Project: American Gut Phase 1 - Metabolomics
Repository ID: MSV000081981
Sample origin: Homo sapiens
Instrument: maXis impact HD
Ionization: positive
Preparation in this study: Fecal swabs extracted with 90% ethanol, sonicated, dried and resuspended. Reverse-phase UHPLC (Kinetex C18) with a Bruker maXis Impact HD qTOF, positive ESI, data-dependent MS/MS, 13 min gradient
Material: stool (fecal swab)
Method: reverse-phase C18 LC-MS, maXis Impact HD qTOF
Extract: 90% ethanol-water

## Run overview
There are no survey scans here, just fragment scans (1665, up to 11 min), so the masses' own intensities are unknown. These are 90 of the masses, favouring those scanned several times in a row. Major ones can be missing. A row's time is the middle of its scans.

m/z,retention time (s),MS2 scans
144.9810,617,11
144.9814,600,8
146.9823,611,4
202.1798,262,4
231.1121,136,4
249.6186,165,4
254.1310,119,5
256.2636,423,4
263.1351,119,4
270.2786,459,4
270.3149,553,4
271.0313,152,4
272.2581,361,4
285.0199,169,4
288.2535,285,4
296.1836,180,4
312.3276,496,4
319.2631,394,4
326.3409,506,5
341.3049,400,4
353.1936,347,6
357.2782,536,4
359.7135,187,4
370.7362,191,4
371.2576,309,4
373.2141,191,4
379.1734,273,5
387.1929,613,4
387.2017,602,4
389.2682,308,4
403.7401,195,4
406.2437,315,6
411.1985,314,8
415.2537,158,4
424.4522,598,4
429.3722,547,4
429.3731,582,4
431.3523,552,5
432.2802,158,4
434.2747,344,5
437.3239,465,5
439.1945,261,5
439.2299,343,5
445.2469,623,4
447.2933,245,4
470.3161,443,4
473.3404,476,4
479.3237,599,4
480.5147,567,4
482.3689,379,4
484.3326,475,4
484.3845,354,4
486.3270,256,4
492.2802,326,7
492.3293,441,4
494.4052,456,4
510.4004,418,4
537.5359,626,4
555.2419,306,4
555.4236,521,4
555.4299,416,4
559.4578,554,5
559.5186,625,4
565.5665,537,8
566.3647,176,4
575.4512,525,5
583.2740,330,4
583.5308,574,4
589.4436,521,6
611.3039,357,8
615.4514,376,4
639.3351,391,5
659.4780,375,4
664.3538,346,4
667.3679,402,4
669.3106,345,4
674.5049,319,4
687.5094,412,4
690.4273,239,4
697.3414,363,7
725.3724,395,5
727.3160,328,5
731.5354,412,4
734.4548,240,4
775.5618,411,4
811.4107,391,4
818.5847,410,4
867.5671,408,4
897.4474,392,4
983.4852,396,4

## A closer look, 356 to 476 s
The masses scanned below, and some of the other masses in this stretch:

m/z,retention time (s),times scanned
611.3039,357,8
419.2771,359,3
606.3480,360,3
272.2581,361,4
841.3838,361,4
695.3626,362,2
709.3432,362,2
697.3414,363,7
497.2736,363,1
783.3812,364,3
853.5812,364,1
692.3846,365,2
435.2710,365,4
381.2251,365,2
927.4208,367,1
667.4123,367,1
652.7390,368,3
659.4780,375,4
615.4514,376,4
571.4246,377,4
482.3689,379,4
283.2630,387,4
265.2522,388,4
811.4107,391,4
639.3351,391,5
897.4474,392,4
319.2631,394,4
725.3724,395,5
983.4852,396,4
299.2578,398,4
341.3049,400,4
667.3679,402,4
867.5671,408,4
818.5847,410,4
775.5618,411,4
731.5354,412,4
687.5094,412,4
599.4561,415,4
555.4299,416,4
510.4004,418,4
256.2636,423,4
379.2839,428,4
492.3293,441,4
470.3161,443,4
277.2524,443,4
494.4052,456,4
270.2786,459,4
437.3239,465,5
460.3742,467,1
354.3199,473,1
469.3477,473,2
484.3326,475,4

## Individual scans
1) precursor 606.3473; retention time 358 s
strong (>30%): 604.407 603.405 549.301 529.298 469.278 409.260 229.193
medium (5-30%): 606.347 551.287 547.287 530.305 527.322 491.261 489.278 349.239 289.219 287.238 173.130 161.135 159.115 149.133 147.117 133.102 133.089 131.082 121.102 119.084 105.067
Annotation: Best ion formula, uncertain: C29H52NO12+. A better scan would help confirm this.

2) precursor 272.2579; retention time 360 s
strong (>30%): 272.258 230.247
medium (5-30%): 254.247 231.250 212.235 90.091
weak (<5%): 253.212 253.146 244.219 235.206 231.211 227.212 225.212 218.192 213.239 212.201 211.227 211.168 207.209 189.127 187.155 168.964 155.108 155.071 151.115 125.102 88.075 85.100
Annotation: The ion is C16H34NO2+. A better scan would help confirm this.
Ranked candidates for C16H33NO2 [M+H]+: N-dodecyl-N-(2-hydroxyethyl)acetamide, CCCCCCCCCCCCN(CCO)C(C)=O: 0.11 | something else: 0.89
Annotated peaks: 90.091: C4H12NO+ | 230.247: C14H32NO+ | 254.247: C16H32NO+ | 272.258: precursor

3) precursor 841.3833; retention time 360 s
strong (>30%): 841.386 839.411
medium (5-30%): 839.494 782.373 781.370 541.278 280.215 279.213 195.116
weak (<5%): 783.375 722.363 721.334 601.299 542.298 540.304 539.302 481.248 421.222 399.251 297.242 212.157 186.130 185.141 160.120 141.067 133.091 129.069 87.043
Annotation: Best ion formula, uncertain: C39H62NaO18+. Another ion of the same compound would help confirm this.

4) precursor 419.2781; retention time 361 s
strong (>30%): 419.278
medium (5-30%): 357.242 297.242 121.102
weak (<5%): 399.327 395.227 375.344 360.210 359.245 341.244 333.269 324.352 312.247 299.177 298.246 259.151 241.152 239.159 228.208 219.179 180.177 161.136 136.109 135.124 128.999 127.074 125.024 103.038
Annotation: Best ion formula, uncertain: C25H39O5+.

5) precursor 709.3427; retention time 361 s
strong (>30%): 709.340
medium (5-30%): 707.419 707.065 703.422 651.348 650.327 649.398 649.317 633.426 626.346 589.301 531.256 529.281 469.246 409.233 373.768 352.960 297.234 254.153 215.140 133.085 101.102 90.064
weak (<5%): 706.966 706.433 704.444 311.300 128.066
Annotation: Best ion formula, uncertain: C34H54NaO14+. A better scan would help confirm this.

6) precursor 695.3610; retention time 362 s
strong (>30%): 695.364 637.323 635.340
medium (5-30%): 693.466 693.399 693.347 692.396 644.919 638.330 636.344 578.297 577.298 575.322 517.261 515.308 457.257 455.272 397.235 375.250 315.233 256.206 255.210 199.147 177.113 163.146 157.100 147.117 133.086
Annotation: Best ion formula, uncertain: C36H55O13+. A better scan would help confirm this.
Annotated peaks: 133.086: C6H13O3+ | 147.117: C11H15+ | 177.113: C8H17O4+ | 199.147: C15H19+ | 255.210: C19H27+ | 315.233: C21H31O2+ | 375.250: C23H35O4+ | 397.235: C25H33O4+ | 457.257: C27H37O6+ | 515.308: C23H47O12+ | 517.261: C25H41O11+ | 575.322: C32H47O9+ | 577.298: C31H45O10+ | 635.340: C34H51O11+ | 637.323: C33H49O12+ | 638.330: C33H50O12+• | 695.364: precursor

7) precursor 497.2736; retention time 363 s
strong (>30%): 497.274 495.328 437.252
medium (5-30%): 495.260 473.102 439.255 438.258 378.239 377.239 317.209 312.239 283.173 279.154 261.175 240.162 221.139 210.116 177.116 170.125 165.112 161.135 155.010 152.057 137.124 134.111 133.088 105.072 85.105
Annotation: Best ion formula, uncertain: C26H41O9+. A better scan would help confirm this.

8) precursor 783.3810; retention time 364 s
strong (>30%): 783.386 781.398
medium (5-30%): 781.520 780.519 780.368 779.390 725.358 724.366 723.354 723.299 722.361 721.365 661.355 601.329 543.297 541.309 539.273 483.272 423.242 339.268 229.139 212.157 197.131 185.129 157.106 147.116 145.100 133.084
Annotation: Low-mass fragments fit 147.116 C11H15+, 145.100 C11H13+. Formula: undetermined. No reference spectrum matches.

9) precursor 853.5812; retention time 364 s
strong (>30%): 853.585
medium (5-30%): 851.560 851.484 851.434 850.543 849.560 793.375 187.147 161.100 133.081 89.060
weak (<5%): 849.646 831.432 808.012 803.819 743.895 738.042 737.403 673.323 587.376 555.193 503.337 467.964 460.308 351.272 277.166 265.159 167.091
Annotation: Best ion formula, uncertain: C42H86NaO15+. Another ion of the same compound would help confirm this.

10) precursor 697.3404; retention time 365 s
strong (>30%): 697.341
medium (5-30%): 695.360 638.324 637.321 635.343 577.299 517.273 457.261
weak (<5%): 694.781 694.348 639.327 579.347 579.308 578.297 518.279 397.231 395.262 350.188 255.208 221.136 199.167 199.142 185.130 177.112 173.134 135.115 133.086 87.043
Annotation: Best ion formula, uncertain: C33H54NaO14+. A better scan would help confirm this.
Annotated peaks: 87.043: C4H7O2+ | 133.086: C6H13O3+ | 177.112: C8H17O4+ | 395.262: C19H39O8+ | 457.261: C20H41O11+ | 579.347: C30H52NaO9+ | 635.343: C32H52NaO11+ | 697.341: precursor

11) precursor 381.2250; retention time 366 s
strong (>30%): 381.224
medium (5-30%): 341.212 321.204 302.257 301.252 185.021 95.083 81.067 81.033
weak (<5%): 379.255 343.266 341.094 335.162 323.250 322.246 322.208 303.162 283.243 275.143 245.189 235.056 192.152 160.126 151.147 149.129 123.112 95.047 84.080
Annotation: Neutral losses: C2H4O2 to 321.204. Low-mass fragments fit 84.080 C5H10N+. Commonly read as 84.080 (lysine or pipecolate immonium), though other structures fit. Formula: undetermined. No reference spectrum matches.

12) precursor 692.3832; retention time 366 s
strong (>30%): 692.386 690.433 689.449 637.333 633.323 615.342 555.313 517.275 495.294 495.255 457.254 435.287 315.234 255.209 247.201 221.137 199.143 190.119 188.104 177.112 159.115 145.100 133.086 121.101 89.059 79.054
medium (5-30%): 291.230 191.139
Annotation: Best ion formula, uncertain: C33H58NO14+. A better scan would help confirm this.
Annotated peaks: 79.054: C6H7+ | 89.059: C4H9O2+ | 121.101: C9H13+ | 133.086: C6H13O3+ | 145.100: C11H13+ | 177.112: C8H17O4+ | 221.137: C10H21O5+ | 255.209: C19H27+ | 291.230: C19H31O2+ | 495.294: C27H43O8+ | 555.313: C29H47O10+ | 637.333: C29H51NO14+• | 692.386: precursor

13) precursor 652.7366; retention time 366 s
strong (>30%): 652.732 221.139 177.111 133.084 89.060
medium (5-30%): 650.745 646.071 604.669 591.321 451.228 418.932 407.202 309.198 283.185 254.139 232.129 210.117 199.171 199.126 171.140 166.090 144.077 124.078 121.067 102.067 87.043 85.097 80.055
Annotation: Low-mass fragments fit 89.060 C4H9O2+, 87.043 C4H7O2+. Commonly read as 89.060 (polyethylene glycol unit), though other structures fit. Formula: undetermined. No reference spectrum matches.

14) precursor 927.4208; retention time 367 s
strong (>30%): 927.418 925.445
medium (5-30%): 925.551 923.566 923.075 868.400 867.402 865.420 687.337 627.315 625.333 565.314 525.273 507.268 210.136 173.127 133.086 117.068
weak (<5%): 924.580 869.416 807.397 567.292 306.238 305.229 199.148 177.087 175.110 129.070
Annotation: Best ion formula, uncertain: C43H68NaO20+. A better scan would help confirm this.
Annotated peaks: 129.070: C10H9+ | 133.086: C6H13O3+ | 177.087: C9H14NaO2+ | 199.148: C15H19+ | 565.314: C32H46NaO7+ | 567.292: C31H44NaO8+ | 625.333: C34H50NaO9+ | 865.420: C42H66NaO17+ | 868.400: C41H65NaO18+• | 927.418: precursor

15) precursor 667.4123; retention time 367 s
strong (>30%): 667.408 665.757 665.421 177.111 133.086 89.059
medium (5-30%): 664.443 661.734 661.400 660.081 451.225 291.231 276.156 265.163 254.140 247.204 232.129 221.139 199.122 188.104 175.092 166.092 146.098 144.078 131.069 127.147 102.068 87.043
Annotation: Low-mass fragments fit 127.147 C9H19+, 89.059 C4H9O2+, 87.043 C4H7O2+. Commonly read as 89.059 (polyethylene glycol unit), though other structures fit. Formula: undetermined. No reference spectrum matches.

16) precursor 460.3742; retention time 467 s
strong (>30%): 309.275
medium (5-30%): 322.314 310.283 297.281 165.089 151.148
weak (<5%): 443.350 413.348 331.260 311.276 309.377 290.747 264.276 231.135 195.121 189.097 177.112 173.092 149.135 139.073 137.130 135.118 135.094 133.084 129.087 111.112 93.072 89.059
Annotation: Low-mass fragments fit 151.148 C11H19+. Formula candidates: C24H50N3O5+ 0.52. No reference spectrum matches.

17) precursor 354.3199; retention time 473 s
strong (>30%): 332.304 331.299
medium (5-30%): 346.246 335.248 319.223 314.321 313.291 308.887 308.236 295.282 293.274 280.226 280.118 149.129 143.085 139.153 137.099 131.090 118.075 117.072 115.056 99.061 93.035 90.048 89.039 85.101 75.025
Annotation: Low-mass fragments fit 143.085 C11H11+, 89.039 C7H5+, 85.101 C6H13+. Formula: undetermined. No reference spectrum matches.

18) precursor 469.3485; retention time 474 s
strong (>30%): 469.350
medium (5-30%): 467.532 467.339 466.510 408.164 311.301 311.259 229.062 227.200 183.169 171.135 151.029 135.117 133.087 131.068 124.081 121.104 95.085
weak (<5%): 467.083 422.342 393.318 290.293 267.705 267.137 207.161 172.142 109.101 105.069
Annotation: Low-mass fragments fit 135.117 C10H15+, 133.087 C6H13O3+, 109.101 C8H13+, 95.085 C7H11+. Commonly read as 133.087 (polyethylene glycol unit), though other structures fit. Formula: undetermined. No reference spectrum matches.

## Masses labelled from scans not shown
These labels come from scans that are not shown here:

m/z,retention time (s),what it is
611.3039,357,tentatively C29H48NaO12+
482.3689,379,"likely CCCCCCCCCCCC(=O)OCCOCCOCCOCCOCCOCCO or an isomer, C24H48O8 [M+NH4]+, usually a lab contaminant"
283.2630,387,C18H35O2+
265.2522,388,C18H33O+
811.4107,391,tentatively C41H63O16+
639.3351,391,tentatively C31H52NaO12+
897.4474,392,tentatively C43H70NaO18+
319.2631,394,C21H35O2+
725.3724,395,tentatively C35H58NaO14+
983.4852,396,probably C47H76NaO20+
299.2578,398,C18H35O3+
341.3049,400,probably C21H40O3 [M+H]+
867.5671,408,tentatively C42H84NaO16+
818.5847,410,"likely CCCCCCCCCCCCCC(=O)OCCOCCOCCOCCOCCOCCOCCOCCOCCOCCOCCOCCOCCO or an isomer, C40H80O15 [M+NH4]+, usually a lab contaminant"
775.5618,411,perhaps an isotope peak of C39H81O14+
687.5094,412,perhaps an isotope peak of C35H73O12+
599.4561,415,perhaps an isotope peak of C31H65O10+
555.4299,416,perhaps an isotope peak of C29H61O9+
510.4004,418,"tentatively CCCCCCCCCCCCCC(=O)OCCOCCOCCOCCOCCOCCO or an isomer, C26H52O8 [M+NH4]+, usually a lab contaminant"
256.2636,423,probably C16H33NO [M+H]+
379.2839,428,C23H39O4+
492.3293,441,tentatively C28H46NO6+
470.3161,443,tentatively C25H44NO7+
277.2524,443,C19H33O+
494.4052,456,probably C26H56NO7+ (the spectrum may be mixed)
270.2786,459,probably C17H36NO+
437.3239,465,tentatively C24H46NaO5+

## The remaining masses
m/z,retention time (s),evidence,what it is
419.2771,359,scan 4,tentatively C25H39O5+
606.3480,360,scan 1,tentatively C29H52NO12+
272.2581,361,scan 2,probably C16H34NO2+
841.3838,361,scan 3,tentatively C39H62NaO18+
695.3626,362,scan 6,tentatively C36H55O13+
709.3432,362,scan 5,tentatively C34H54NaO14+
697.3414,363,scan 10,tentatively C33H54NaO14+
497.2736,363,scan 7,tentatively C26H41O9+
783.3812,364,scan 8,unlabelled
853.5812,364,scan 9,tentatively C42H86NaO15+
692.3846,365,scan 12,tentatively C33H58NO14+
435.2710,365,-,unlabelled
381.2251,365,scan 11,unlabelled
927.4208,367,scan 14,tentatively C43H68NaO20+
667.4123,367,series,"probably an ethoxylated polymer, one of a series with steps of C2H4O"
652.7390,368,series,"probably an ethoxylated polymer, one of a series with steps of C2H4O"
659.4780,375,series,"probably an ethoxylated polymer, one of a series with steps of C2H4O"
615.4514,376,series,"probably an ethoxylated polymer, one of a series with steps of C2H4O"
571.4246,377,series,"probably an ethoxylated polymer, one of a series with steps of C2H4O"
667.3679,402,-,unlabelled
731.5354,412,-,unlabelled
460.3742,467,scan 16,unlabelled
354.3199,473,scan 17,unlabelled
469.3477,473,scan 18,unlabelled
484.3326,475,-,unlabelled